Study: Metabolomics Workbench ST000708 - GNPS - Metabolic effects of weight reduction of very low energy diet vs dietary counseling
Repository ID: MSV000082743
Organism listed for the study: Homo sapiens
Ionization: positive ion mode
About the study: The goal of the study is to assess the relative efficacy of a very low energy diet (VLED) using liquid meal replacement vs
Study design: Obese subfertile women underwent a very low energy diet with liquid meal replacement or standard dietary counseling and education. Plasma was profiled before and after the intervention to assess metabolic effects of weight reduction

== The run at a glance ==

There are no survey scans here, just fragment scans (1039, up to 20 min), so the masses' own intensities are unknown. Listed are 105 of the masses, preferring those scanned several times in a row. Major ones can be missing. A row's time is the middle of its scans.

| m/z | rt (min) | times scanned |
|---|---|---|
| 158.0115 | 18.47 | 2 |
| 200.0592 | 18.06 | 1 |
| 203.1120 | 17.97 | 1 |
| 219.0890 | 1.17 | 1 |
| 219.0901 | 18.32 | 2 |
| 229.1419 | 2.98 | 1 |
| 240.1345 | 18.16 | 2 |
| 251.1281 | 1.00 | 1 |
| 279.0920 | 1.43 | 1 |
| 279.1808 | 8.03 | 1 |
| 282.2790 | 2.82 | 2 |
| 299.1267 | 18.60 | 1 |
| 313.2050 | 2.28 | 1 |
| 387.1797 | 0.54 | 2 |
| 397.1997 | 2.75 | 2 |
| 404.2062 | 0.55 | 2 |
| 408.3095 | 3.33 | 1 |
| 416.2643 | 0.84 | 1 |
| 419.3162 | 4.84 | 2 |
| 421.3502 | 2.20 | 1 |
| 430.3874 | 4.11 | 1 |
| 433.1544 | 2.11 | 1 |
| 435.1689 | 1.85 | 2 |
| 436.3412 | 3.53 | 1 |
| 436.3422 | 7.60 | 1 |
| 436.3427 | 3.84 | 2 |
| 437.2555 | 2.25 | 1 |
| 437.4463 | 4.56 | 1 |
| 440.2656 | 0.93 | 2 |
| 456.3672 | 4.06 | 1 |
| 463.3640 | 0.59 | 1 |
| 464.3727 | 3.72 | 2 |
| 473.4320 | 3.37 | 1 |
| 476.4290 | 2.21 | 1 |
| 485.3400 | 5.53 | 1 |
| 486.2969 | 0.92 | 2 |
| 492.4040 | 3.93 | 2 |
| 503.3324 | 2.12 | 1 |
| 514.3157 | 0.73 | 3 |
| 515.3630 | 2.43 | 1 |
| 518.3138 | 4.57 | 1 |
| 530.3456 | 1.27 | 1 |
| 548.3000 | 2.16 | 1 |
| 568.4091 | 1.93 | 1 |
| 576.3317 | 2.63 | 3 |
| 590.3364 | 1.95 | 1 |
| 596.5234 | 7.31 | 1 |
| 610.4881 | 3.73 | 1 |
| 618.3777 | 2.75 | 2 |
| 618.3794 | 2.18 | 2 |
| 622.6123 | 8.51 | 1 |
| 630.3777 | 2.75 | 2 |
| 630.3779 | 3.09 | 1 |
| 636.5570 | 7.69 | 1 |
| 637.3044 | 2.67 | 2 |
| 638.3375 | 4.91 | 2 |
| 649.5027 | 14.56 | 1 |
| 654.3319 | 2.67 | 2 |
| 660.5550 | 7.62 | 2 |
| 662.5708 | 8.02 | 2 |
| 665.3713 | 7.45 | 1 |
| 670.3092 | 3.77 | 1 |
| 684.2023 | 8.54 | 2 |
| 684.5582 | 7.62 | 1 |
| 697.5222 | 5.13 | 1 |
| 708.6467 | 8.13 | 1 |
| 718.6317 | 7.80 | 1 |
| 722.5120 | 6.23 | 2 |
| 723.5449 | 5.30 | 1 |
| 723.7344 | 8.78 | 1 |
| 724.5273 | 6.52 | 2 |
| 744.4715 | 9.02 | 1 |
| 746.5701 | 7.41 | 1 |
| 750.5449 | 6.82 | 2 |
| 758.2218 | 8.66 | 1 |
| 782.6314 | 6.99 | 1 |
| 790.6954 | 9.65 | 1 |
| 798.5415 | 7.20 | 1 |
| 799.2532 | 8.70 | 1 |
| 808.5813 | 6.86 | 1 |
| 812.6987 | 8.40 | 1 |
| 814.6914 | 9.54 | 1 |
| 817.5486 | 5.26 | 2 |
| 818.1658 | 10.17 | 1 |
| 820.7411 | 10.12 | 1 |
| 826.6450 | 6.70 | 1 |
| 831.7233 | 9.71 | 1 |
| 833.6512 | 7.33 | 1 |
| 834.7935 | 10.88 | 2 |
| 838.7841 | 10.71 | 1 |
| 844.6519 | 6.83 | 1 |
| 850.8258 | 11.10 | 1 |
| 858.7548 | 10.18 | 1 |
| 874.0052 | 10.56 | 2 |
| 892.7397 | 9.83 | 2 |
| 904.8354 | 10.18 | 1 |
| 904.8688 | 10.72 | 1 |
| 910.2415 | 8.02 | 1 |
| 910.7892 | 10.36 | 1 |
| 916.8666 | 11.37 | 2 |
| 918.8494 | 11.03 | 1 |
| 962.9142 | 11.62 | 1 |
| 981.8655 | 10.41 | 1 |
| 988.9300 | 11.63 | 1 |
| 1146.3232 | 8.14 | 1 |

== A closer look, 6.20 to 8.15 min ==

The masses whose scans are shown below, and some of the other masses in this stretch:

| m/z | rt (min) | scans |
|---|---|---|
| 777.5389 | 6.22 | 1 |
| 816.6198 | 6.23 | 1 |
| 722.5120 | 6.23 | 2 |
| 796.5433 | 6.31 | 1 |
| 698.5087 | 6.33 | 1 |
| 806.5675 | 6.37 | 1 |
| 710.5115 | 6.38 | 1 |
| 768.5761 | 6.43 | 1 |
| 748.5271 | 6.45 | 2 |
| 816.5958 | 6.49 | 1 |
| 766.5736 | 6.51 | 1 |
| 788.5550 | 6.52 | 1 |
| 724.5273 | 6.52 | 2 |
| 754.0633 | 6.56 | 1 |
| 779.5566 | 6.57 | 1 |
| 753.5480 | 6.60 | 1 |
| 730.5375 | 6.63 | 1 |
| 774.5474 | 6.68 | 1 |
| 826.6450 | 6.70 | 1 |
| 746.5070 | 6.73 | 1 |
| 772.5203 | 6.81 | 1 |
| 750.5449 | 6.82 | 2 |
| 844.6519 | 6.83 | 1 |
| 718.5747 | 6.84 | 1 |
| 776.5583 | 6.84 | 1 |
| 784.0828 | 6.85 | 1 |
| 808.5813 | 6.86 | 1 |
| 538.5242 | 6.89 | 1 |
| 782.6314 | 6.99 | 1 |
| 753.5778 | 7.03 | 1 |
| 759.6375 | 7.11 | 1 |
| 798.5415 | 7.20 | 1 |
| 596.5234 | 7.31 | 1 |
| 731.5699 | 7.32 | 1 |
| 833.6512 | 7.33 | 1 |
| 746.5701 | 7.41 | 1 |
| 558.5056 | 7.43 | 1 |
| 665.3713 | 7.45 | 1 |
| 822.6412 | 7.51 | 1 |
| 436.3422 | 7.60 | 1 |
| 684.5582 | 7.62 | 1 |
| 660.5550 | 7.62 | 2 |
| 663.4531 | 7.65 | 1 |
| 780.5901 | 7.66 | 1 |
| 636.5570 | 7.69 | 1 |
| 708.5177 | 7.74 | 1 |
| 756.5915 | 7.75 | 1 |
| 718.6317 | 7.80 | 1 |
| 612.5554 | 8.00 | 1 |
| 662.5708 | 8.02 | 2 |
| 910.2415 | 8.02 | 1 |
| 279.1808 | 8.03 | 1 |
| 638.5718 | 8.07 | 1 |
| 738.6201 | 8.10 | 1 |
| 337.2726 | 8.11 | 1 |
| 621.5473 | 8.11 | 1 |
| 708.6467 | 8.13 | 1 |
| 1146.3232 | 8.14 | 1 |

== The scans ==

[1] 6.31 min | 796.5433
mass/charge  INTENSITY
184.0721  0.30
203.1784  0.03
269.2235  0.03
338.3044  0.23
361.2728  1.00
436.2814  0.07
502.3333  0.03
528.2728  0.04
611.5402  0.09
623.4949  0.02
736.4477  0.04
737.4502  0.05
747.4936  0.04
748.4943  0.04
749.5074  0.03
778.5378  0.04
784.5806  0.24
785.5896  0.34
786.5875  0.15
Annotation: A weak lead: PS O-38:5, C44H78NO9P, [M+H]+. (p = 0.65).
Peak assignments:
- m/z 748.4943 C42H71NO8P+
- m/z 747.4936 C43H72O8P+
- m/z 611.5402 C41H71O3+ loss of C3H8NO6P
- m/z 361.2728 C23H37O3+
- m/z 338.3044 C21H40NO2+
- m/z 184.0721 C5H15NO4P+

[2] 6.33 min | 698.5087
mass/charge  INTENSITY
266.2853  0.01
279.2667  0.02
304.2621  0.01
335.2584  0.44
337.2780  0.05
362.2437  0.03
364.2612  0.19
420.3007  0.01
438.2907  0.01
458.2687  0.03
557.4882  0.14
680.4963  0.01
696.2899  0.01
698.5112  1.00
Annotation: Ion C39H73NO7P+, likely [M+H]+ of C39H72NO7P; structure open. (p = 1.00). Likely class: Glycerophospholipids.
Peak assignments:
- m/z 698.5112 C39H73NO7P+ (precursor)
- m/z 458.2687 C23H41NO6P+
- m/z 362.2437 C18H37NO4P+
- m/z 337.2780 C24H35N+•
- m/z 335.2584 C21H35O3+

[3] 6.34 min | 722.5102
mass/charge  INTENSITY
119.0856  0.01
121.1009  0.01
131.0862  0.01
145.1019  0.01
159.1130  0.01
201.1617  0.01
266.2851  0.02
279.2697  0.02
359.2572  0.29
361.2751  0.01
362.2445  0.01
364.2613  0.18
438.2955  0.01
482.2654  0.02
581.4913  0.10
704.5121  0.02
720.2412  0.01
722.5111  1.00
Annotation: Ion C41H73NO7P+, likely [M+H]+ of C41H72NO7P; structure open. (p = 0.99). Likely class: Glycerophospholipids.
Peak assignments:
- m/z 722.5111 C41H73NO7P+ (precursor)
- m/z 581.4913 C39H65O3+ loss of C2H8NO4P
- m/z 482.2654 C25H41NO6P+
- m/z 359.2572 C23H35O3+
- m/z 279.2697 C19H35O+
- m/z 266.2851 C18H36N+

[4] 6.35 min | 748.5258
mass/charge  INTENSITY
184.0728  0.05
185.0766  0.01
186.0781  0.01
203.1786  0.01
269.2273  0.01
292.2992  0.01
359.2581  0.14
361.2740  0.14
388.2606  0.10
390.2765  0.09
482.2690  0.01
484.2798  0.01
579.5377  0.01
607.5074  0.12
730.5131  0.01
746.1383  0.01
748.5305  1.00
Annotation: Ion formula C43H75NO7P+; adduct and structure open. (p = 1.00). Likely class: Glycerophospholipids.
Peak assignments:
- m/z 748.5305 C43H75NO7P+ (precursor)
- m/z 730.5131 C43H73NO6P+ loss of H2O
- m/z 607.5074 C41H67O3+ loss of C2H8NO4P
- m/z 484.2798 C25H43NO6P+
- m/z 482.2690 C25H41NO6P+
- m/z 361.2740 C23H37O3+
- m/z 359.2581 C23H35O3+
- m/z 203.1786 C15H23+
- m/z 184.0728 C5H15NO4P+

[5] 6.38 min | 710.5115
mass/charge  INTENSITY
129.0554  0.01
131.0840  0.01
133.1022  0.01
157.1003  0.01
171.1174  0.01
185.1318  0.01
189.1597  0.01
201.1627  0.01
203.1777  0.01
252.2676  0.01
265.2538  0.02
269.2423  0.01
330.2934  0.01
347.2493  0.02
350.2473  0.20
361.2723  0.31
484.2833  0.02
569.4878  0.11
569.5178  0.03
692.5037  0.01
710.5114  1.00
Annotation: Tentative composition C40H73NO7P+.
Peak assignments:
- m/z 710.5114 C40H73NO7P+ (precursor)
- m/z 484.2833 C25H43NO6P+
- m/z 361.2723 C23H37O3+
- m/z 265.2538 C18H33O+

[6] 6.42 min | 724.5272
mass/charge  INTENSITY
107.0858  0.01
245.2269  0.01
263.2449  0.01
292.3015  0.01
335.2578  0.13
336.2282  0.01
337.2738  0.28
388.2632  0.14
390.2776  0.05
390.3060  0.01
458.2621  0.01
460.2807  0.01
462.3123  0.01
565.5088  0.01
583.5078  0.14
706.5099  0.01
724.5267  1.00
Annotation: Ion C41H75NO7P+, likely [M+H]+ of C41H74NO7P; structure open. (p = 0.99). Likely class: Glycerophospholipids.
Peak assignments:
- m/z 724.5267 C41H75NO7P+ (precursor)
- m/z 583.5078 C39H67O3+ loss of C2H8NO4P
- m/z 337.2738 C21H37O3+
- m/z 335.2578 C21H35O3+

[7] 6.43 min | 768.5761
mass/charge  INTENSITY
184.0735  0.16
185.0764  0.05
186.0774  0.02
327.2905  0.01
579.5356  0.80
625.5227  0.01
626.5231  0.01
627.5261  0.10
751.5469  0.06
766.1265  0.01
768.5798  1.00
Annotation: phosphatidylglycerol (or its isomer BMP); PG 34:0; C40H79O10P; [M+NH4]+.
Peak assignments:
- m/z 768.5798 C40H83NO10P+ (precursor)
- m/z 751.5469 C40H80O10P+ loss of NH3
- m/z 579.5356 C37H71O4+

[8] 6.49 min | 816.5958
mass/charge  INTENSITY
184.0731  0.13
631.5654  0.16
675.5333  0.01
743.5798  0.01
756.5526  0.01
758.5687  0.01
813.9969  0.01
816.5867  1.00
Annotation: [M+H]+ of PC O-40:8, C48H82NO7P (rule-based lipid annotation).
Peak assignments:
- m/z 816.5867 C48H83NO7P+ (precursor)
- m/z 631.5654 C41H75O4+ loss of C7H8NO3P
- m/z 184.0731 C5H15NO4P+

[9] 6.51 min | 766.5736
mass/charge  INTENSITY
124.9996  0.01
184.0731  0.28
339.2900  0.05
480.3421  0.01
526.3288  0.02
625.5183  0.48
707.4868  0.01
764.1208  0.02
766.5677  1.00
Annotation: ether phosphatidylcholine; PC O-36:5; C44H80NO7P; [M+H]+.
Peak assignments:
- m/z 766.5677 C44H81NO7P+ (precursor)
- m/z 339.2900 C21H39O3+
- m/z 184.0731 C5H15NO4P+

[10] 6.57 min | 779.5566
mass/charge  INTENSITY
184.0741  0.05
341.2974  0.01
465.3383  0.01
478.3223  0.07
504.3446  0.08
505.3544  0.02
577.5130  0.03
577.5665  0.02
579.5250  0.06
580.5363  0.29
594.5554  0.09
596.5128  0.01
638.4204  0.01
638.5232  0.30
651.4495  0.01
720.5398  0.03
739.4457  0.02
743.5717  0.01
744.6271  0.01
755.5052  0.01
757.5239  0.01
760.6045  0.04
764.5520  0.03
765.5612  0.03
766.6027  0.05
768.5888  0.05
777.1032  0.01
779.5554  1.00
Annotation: Tentative composition C40H80N2O10P+. (p = 0.56).
Peak assignments:
- m/z 779.5554 C40H80N2O10P+ (precursor)
- m/z 577.5665 C37H73N2O2+
- m/z 504.3446 C26H51NO6P+
- m/z 184.0741 C5H15NO4P+

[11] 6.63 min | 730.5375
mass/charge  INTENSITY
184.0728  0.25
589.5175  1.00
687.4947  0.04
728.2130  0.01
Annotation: Ion formula C40H77NO8P+; adduct and structure open. (p = 0.99). Likely class: Glycerophospholipids.
Peak assignments:
- m/z 687.4947 C38H72O8P+ loss of C2H5N
- m/z 589.5175 C38H69O4+ loss of C2H8NO4P
- m/z 184.0728 C5H15NO4P+

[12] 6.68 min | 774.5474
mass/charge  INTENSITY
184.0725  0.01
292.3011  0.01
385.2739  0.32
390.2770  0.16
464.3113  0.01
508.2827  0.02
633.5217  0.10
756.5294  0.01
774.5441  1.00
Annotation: Ion C45H77NO7P+, likely [M+H]+ of C45H76NO7P; structure open. (p = 1.00).
Peak assignments:
- m/z 774.5441 C45H77NO7P+ (precursor)
- m/z 508.2827 C27H43NO6P+
- m/z 385.2739 C25H37O3+

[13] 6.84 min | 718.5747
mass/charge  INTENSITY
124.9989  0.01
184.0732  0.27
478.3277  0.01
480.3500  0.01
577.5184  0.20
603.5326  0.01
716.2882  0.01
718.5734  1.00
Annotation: ether phosphatidylcholine; PC O-32:1; C40H80NO7P; [M+H]+.
Peak assignments:
- m/z 718.5734 C40H81NO7P+ (precursor)
- m/z 577.5184 C37H69O4+
- m/z 184.0732 C5H15NO4P+

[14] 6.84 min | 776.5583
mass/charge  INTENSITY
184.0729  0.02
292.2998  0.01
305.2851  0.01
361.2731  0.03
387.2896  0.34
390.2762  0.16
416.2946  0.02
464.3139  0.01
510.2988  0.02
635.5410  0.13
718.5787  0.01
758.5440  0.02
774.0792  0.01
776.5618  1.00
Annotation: Ion formula C45H79NO7P+; adduct and structure open. (p = 0.99). Likely class: Glycerophospholipids.
Peak assignments:
- m/z 776.5618 C45H79NO7P+ (precursor)
- m/z 758.5440 C45H77NO6P+ loss of H2O
- m/z 635.5410 C43H71O3+ loss of C2H8NO4P
- m/z 510.2988 C27H45NO6P+
- m/z 390.2762 C20H41NO4P+
- m/z 387.2896 C25H39O3+
- m/z 361.2731 C23H37O3+
- m/z 184.0729 C5H15NO4P+

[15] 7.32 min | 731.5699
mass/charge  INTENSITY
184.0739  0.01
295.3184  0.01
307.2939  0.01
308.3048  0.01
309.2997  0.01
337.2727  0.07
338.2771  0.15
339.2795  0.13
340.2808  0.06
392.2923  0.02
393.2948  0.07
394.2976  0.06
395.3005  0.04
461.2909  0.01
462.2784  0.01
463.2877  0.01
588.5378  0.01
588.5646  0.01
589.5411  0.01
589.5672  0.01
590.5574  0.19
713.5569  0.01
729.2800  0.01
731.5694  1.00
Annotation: A weak lead: PE-Cer 38:2;O3, C40H79N2O7P, [M+H]+. (p = 0.58).
Peak assignments:
- m/z 731.5694 C40H80N2O7P+ (precursor)
- m/z 713.5569 C40H78N2O6P+ loss of H2O
- m/z 337.2727 C21H37O3+

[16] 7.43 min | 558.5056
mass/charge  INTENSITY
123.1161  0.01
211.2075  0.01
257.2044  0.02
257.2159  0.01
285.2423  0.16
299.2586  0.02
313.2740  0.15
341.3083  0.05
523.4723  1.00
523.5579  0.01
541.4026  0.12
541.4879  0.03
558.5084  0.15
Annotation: Tentative composition C33H68NO5+.
Peak assignments:
- m/z 558.5084 C33H68NO5+ (precursor)
- m/z 523.4723 C33H63O4+ loss of H2O + NH3
- m/z 313.2740 C19H37O3+
- m/z 285.2423 C17H33O3+

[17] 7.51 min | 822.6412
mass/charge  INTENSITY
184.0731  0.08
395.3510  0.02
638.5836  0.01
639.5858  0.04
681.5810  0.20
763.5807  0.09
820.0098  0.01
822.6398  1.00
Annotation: A weak lead: PC O-40:5, C48H88NO7P, [M+H]+. (p = 0.56).
Peak assignments:
- m/z 822.6398 C48H89NO7P+ (precursor)
- m/z 395.3510 C25H47O3+
- m/z 184.0731 C5H15NO4P+

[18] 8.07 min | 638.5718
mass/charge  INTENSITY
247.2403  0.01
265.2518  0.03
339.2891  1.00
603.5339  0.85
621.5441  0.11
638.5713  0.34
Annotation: The fragments point to diacylglycerol: DG 18:1_18:1, C39H72O5, [M+NH4]+.
Peak assignments:
- m/z 638.5713 C39H76NO5+ (precursor)
- m/z 621.5441 C39H73O5+ loss of NH3
- m/z 603.5339 C39H71O4+ loss of H2O + NH3
- m/z 339.2891 C21H39O3+

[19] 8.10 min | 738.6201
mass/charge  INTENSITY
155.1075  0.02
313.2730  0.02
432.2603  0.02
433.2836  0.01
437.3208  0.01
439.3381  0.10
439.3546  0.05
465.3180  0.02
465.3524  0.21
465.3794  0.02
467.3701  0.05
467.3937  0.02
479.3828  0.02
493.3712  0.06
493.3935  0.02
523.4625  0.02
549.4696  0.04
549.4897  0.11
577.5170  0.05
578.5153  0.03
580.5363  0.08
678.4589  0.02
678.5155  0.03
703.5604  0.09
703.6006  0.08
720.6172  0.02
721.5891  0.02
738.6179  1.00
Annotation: Mass differences fit NH3 to 721.5891. Small ions: 155.1075 C9H15O2+.

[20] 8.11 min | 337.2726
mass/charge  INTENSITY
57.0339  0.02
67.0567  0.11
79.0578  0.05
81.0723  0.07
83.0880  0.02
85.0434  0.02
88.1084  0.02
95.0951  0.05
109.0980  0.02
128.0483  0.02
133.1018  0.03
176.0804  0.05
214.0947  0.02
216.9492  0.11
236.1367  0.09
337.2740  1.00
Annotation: Small ions: 133.1018 C10H13+, 57.0339 C3H5O+.

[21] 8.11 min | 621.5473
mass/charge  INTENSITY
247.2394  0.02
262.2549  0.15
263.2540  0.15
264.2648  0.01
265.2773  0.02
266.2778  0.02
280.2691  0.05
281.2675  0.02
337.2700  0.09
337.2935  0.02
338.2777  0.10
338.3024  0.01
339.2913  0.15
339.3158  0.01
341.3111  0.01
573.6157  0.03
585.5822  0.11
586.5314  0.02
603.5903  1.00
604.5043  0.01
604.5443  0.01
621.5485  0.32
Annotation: Elutes with scan 18, and the two masses fit one molecule, C39H72O5, as [M+NH4]+ there and [M+H]+ here. So this ion is probably C39H73O5+.

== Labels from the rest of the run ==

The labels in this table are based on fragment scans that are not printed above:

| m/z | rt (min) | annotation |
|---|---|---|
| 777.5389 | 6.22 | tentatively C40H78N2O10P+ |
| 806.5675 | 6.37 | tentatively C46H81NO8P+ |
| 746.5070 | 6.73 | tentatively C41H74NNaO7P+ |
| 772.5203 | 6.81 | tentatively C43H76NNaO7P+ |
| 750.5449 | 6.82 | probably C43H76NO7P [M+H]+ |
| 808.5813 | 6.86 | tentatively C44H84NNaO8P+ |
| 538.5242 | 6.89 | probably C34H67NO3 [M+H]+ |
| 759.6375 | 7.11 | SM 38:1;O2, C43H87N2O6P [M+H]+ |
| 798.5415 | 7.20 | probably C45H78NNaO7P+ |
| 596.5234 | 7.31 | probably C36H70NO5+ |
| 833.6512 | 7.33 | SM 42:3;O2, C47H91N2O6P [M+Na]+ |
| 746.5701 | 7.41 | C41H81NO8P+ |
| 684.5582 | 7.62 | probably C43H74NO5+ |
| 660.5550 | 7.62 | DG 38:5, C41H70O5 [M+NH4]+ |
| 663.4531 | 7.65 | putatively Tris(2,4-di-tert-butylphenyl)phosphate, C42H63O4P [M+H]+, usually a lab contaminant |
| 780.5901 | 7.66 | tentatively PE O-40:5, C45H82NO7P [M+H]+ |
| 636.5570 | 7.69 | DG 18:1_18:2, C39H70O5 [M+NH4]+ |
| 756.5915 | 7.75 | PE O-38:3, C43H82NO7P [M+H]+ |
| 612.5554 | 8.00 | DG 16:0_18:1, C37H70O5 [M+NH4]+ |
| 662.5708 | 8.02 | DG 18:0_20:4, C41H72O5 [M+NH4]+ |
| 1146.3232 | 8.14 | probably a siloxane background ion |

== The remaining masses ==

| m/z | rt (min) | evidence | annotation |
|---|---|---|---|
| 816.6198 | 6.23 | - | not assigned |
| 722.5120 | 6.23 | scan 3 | probably C41H72NO7P [M+H]+ |
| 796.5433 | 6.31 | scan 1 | tentatively PS O-38:5, C44H78NO9P [M+H]+ |
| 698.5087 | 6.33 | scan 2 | probably C39H72NO7P [M+H]+ |
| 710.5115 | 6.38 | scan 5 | tentatively C40H73NO7P+ |
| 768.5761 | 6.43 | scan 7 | PG 34:0 or its isomer BMP, C40H79O10P [M+NH4]+ |
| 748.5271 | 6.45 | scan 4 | C43H75NO7P+ |
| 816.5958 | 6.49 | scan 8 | PC O-40:8, C48H82NO7P [M+H]+ |
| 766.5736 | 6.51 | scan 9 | PC O-36:5, C44H80NO7P [M+H]+ |
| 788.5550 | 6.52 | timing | probably [M+Na]+ of the molecule that gives 766.5736 (PC O-36:5) |
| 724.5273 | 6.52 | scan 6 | probably C41H74NO7P [M+H]+ |
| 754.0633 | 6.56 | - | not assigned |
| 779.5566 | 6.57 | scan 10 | tentatively C40H80N2O10P+ |
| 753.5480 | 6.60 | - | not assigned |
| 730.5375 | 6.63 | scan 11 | C40H77NO8P+ |
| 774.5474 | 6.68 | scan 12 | probably C45H76NO7P [M+H]+ |
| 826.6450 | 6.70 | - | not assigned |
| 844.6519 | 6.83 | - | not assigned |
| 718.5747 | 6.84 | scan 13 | PC O-32:1, C40H80NO7P [M+H]+ |
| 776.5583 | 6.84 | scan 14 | C45H79NO7P+ |
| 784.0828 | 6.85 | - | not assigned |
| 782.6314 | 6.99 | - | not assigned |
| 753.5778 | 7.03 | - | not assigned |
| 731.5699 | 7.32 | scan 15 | tentatively PE-Cer 38:2;O3, C40H79N2O7P [M+H]+ |
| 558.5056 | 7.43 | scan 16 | tentatively C33H68NO5+ |
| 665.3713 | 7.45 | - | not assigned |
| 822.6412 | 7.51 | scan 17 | tentatively PC O-40:5, C48H88NO7P [M+H]+ |
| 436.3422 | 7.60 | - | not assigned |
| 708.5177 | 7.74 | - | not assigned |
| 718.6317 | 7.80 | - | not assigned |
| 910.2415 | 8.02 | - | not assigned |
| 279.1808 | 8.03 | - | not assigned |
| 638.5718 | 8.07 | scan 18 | DG 18:1_18:1, C39H72O5 [M+NH4]+ |
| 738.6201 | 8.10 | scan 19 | not assigned |
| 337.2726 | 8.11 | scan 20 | not assigned |
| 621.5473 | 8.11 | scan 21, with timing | probably [M+H]+ of the molecule that gives 638.5718 (DG 18:1_18:1) |
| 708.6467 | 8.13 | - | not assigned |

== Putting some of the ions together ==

- At 6.51 min, 2 masses probably come from one molecule, PC O-36:5 (C44H80NO7P): 766.5736 [M+H]+ and 788.5550 [M+Na]+.
- At 8.07 min, 2 masses probably come from one molecule, DG 18:1_18:1 (C39H72O5): 638.5718 [M+NH4]+ and 621.5473 [M+H]+.